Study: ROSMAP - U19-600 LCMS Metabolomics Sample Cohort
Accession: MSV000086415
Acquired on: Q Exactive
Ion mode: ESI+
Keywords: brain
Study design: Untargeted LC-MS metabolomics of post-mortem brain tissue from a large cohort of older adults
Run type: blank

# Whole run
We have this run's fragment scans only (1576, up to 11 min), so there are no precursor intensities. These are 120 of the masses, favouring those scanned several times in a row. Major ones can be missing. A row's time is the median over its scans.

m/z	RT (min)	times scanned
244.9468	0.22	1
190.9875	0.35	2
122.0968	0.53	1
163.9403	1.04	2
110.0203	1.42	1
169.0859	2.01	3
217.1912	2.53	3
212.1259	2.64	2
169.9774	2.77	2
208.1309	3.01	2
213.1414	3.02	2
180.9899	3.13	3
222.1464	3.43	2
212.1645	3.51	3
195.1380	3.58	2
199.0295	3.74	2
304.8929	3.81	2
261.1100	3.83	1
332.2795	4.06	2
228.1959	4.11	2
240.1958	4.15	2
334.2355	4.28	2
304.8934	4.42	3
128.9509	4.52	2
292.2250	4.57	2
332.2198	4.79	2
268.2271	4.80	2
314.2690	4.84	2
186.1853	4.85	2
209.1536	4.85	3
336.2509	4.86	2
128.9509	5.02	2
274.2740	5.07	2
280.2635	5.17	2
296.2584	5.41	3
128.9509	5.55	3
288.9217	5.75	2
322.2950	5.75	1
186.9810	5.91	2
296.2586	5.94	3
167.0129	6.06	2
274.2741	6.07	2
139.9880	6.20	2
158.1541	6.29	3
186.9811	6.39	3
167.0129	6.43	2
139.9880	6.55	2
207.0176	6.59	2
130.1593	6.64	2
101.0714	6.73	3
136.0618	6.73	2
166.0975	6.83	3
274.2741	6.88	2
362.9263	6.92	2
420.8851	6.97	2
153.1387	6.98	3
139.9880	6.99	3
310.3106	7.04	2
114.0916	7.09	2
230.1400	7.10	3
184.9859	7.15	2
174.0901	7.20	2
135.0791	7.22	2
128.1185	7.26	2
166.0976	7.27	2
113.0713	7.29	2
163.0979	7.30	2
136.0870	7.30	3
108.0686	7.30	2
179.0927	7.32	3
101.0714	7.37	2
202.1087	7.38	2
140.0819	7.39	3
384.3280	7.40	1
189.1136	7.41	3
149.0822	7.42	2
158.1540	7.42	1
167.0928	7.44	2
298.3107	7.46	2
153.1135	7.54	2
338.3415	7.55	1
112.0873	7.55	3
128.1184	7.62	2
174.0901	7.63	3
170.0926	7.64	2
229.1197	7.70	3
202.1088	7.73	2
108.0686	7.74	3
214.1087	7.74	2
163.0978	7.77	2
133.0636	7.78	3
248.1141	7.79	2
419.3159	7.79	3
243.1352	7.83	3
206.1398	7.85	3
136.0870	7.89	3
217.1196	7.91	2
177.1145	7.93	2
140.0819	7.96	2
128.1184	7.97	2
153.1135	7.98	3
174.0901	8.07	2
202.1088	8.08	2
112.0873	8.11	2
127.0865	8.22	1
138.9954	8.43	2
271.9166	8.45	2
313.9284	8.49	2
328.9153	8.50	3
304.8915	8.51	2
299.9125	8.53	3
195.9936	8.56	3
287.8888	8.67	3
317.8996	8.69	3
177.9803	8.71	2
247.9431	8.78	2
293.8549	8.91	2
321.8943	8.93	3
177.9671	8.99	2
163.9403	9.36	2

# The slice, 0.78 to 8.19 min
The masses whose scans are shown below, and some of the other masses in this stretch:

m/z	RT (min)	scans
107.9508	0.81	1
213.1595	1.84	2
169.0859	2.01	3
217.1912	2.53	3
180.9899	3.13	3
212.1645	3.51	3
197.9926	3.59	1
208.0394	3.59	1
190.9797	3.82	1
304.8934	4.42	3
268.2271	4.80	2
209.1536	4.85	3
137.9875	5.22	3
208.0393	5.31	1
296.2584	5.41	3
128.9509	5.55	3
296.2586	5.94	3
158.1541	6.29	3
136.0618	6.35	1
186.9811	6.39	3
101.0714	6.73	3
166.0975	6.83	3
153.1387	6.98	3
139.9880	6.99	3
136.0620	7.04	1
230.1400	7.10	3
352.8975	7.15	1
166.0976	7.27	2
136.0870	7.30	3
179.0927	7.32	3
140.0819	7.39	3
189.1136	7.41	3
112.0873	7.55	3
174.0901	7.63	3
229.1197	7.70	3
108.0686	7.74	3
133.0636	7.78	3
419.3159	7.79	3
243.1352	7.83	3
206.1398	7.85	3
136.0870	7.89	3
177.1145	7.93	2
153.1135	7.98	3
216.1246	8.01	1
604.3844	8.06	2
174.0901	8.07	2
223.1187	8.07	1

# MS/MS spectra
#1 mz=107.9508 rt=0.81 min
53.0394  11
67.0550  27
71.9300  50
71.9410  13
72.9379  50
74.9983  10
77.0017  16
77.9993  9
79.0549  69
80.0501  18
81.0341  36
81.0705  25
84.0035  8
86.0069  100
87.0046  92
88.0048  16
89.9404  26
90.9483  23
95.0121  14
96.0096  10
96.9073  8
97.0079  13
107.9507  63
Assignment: Neutral losses: H2O to 89.9404, 2 H2O to 71.9300.

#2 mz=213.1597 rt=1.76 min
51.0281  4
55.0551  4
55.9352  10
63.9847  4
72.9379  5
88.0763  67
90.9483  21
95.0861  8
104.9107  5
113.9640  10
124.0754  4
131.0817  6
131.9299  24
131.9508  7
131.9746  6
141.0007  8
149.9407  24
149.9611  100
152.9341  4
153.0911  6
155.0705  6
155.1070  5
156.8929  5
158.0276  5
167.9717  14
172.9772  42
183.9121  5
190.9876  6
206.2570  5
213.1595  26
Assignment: Ion formula probably C11H21N2O2+. Much of the strong signal is not assigned to this ion.

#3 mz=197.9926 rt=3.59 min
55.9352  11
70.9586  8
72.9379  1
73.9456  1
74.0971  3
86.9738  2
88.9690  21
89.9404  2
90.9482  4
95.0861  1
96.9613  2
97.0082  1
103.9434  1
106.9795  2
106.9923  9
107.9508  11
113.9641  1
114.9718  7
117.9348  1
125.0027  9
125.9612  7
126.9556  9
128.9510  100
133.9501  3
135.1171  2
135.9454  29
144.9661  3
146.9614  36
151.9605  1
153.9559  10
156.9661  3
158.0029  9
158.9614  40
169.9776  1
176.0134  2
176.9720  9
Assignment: Reads as inorganic or metal-containing ion. Estimated probability 0.80.

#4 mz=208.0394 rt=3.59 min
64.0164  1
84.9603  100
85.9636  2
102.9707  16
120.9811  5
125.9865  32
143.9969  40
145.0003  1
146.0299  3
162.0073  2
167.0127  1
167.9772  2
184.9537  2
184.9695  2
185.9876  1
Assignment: Likely calcium adduct ion: CaC7H10N3O2+. Estimated probability 0.80.

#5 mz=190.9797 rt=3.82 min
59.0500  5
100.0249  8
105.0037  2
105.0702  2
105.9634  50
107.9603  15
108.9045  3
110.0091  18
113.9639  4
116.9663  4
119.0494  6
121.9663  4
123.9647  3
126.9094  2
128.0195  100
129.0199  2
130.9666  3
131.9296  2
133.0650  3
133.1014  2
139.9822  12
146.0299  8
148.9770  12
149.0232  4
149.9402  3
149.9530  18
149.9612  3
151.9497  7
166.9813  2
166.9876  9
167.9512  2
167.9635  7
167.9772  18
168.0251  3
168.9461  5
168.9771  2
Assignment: Reads as inorganic or metal-containing ion. This scan alone may not settle the call. Estimated probability 0.77.

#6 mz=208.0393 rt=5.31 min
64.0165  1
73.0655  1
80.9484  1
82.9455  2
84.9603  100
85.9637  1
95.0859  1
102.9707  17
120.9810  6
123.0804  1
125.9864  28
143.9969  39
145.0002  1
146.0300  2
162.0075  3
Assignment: Likely calcium adduct ion: CaC7H10N3O2+. Estimated probability 0.80.

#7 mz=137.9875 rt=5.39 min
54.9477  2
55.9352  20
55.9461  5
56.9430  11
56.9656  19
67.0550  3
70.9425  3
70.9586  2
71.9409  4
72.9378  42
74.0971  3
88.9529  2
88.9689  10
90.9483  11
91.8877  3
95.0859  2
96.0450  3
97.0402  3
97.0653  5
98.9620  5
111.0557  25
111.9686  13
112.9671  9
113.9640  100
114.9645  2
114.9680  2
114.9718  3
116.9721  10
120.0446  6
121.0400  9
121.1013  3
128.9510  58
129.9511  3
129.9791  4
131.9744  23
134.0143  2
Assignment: Reads as inorganic or metal-containing ion. Estimated probability 0.80.

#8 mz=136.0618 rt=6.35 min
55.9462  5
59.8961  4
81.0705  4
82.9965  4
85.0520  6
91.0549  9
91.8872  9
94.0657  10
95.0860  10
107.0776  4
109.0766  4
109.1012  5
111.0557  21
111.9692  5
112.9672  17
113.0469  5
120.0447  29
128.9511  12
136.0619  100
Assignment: Ion formula probably C5H6N5+. This spectrum alone may not be enough to confirm it.

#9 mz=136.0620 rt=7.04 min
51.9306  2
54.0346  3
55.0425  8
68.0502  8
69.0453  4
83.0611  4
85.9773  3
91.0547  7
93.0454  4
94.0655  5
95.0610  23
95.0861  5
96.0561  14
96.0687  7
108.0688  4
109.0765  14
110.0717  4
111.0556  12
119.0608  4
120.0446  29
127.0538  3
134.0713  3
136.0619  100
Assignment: Ion formula C5H6N5+; adduct and structure open. This scan alone may not settle the call.

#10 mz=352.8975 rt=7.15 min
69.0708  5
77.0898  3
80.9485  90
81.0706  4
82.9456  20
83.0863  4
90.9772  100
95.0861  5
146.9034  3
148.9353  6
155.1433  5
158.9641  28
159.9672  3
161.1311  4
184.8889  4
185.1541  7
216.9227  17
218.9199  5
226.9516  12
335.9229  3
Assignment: Reads as inorganic or metal-containing ion. Estimated probability 0.80.

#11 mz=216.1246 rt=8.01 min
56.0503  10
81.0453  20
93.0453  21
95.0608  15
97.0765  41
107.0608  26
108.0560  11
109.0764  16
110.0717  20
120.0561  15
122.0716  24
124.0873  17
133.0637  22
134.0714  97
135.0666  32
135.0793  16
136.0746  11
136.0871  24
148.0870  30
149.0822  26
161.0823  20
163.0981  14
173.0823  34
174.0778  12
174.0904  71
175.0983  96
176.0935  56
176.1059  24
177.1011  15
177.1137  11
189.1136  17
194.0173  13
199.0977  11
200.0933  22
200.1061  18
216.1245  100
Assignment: Ion formula C11H14N5+; adduct and structure open. This scan alone may not settle the call. Estimated probability 0.93.
Peaks: 56.0503 C3H6N+ (loss of C8H8N4); 81.0453 C4H5N2+ (loss of C7H9N3); 93.0453 C5H5N2+ (loss of C6H9N3); 95.0608 C5H7N2+ (loss of C6H7N3); 97.0765 C5H9N2+ (loss of C6H5N3); 107.0608 C6H7N2+ (loss of C5H7N3); 108.0560 C5H6N3+ (loss of C6H8N2); 109.0764 C6H9N2+ (loss of C5H5N3); 110.0717 C5H8N3+ (loss of C6H6N2); 120.0561 C6H6N3+ (loss of C5H8N2); 122.0716 C6H8N3+ (loss of C5H6N2); 124.0873 C6H10N3+ (loss of C5H4N2); 133.0637 C7H7N3+•; 134.0714 C7H8N3+ (loss of C4H6N2); 135.0666 C6H7N4+ (loss of C5H7N); 135.0793 C7H9N3+•; 136.0746 C6H8N4+•; 136.0871 C7H10N3+ (loss of C4H4N2); 148.0870 C8H10N3+ (loss of C3H4N2); 149.0822 C7H9N4+ (loss of C4H5N); 161.0823 C8H9N4+ (loss of C3H5N); 163.0981 C8H11N4+ (loss of C3H3N); 173.0823 C9H9N4+ (loss of C2H5N); 174.0778 C8H8N5+ (loss of C3H6); 174.0904 C9H10N4+•; 175.0983 C9H11N4+ (loss of C2H3N); 176.0935 C8H10N5+ (loss of C3H4); 176.1059 C9H12N4+•; 189.1136 C10H13N4+ (loss of HCN); 199.0977 C11H11N4+ (loss of NH3); 200.0933 C10H10N5+ (loss of CH4); 200.1061 C11H12N4+•; 216.1245 C11H14N5+ (precursor)

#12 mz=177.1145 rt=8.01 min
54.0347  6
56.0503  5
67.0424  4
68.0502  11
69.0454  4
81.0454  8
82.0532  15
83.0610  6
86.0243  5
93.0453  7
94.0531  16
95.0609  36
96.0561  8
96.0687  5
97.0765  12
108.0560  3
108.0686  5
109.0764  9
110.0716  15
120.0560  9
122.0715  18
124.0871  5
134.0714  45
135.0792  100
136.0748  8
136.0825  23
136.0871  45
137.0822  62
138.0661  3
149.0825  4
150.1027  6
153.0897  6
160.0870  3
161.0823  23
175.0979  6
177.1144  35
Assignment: No annotation.

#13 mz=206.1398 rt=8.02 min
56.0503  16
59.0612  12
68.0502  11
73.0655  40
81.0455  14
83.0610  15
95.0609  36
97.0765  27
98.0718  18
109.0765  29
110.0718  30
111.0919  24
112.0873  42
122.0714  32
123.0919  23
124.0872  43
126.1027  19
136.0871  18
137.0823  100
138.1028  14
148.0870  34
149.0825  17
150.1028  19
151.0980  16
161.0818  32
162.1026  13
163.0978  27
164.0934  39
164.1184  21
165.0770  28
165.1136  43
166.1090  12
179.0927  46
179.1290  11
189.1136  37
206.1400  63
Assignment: Ion formula probably C10H16N5+. Estimated probability 0.68.
Peaks: 56.0503 C3H6N+ (loss of C7H10N4); 59.0612 C2H7N2+ (loss of C8H9N3); 68.0502 C4H6N+ (loss of C6H10N4); 81.0455 C4H5N2+ (loss of C6H11N3); 83.0610 C4H7N2+ (loss of C6H9N3); 95.0609 C5H7N2+ (loss of C5H9N3); 97.0765 C5H9N2+ (loss of C5H7N3); 98.0718 C4H8N3+ (loss of C6H8N2); 109.0765 C6H9N2+ (loss of C4H7N3); 110.0718 C5H8N3+ (loss of C5H8N2); 111.0919 C6H11N2+ (loss of C4H5N3); 112.0873 C5H10N3+ (loss of C5H6N2); 122.0714 C6H8N3+ (loss of C4H8N2); 123.0919 C7H11N2+ (loss of C3H5N3); 124.0872 C6H10N3+ (loss of C4H6N2); 126.1027 C6H12N3+ (loss of C4H4N2); 136.0871 C7H10N3+ (loss of C3H6N2); 137.0823 C6H9N4+ (loss of C4H7N); 138.1028 C7H12N3+ (loss of C3H4N2); 148.0870 C8H10N3+ (loss of C2H6N2); 149.0825 C7H9N4+ (loss of C3H7N); 150.1028 C8H12N3+ (loss of C2H4N2); 151.0980 C7H11N4+ (loss of C3H5N); 161.0818 C8H9N4+ (loss of C2H7N); 162.1026 C9H12N3+ (loss of CH4N2); 163.0978 C8H11N4+ (loss of C2H5N); 164.0934 C7H10N5+ (loss of C3H6); 164.1184 C9H14N3+ (loss of CH2N2); 165.1136 C8H13N4+ (loss of C2H3N); 166.1090 C7H12N5+ (loss of C3H4); 179.1290 C9H15N4+ (loss of HCN); 189.1136 C10H13N4+ (loss of NH3); 206.1400 C10H16N5+ (precursor)

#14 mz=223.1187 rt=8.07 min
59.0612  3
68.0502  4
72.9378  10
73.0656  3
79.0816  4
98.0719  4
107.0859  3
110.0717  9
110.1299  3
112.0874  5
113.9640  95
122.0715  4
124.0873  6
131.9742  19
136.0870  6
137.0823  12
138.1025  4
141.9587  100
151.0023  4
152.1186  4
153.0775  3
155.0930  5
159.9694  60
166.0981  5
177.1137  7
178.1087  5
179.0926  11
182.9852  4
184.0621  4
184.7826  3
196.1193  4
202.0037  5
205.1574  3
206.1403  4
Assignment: No confident match or formula.

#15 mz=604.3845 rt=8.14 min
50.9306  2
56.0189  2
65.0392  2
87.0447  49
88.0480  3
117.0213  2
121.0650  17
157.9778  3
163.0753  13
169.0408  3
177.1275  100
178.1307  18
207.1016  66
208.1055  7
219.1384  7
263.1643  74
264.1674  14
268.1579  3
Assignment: Likely Cc1cc(CCC(=O)OCCOCCOCCOC(=O)CCc2cc(C)c(O)c(C(C)(C)C)c2)cc(C(C)(C)C)c1O (C34H50O8, [M+NH4]+). Estimated probability 0.85.
Peaks: 87.0447 C4H7O2+; 121.0650 C8H9O+; 163.0753 C10H11O2+; 177.1275 C12H17O+ (*Cc1cc(C)c(O)c(C(C)(C)C)c1); 207.1016 C12H15O3+; 219.1384 C14H19O2+ (*C(=O)CCc1cc(C)c(O)c(C(C)(C)C)c1); 263.1643 C16H23O3+ (*CCOC(=O)CCc1cc(C)c(O)c(C(C)(C)C)c1)
Chance of each structure for C34H50O8 [M+NH4]+: Cc1cc(CCC(=O)OCCOCCOCCOC(=O)CCc2cc(C)c(O)c(C(C)(C)C)c2)cc(C(C)(C)C)c1O (0.85); other (0.15)

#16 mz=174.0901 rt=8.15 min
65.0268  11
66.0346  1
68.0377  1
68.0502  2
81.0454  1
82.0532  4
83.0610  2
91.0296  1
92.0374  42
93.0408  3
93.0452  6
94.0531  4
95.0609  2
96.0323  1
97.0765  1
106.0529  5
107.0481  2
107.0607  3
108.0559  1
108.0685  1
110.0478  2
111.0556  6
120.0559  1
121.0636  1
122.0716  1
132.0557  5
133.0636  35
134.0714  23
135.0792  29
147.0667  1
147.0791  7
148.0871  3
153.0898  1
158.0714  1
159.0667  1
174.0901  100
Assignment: Neutral losses: HCN to 147.0791.

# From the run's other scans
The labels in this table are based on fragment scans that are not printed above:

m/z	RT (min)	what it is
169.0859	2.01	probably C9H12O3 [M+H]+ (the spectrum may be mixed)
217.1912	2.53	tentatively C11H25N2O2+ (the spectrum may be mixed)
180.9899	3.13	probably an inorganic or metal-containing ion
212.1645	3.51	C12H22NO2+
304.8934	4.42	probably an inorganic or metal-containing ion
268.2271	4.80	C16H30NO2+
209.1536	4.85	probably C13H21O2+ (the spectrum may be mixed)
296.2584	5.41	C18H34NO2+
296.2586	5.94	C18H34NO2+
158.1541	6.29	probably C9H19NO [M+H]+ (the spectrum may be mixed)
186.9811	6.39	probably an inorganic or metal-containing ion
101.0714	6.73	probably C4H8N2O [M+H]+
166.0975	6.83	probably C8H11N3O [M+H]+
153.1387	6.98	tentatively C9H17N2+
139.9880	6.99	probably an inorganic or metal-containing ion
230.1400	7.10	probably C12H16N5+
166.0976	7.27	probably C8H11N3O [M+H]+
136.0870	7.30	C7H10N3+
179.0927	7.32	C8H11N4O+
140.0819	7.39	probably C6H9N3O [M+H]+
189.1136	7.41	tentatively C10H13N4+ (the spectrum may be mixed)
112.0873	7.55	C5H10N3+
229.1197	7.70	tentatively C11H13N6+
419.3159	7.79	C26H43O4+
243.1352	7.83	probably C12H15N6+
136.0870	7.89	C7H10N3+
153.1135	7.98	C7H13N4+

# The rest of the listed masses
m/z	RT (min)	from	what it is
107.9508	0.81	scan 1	unknown
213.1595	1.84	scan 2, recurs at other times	tentatively C11H21N2O2+ (the spectrum may be mixed) (perhaps background, or a peak's tail)
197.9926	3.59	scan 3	probably an inorganic or metal-containing ion
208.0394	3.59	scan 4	probably a calcium adduct ion
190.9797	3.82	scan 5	probably an inorganic or metal-containing ion
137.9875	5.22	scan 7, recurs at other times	probably an inorganic or metal-containing ion (perhaps background, or a peak's tail)
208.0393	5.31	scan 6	probably a calcium adduct ion
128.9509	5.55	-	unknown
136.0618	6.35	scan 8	tentatively C5H6N5+
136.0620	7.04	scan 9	probably C5H6N5+
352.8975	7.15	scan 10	probably an inorganic or metal-containing ion
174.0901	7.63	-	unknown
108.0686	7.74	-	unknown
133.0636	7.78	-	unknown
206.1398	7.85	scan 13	tentatively C10H16N5+
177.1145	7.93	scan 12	unknown
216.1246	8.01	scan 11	probably C11H14N5+
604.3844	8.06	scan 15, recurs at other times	likely Cc1cc(CCC(=O)OCCOCCOCCOC(=O)CCc2cc(C)c(O)c(C(C)(C)C)c2)cc(C(C)(C)C)c1O, C34H50O8 [M+NH4]+, usually a lab contaminant (perhaps background, or a peak's tail)
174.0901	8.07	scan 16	unknown
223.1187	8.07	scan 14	unknown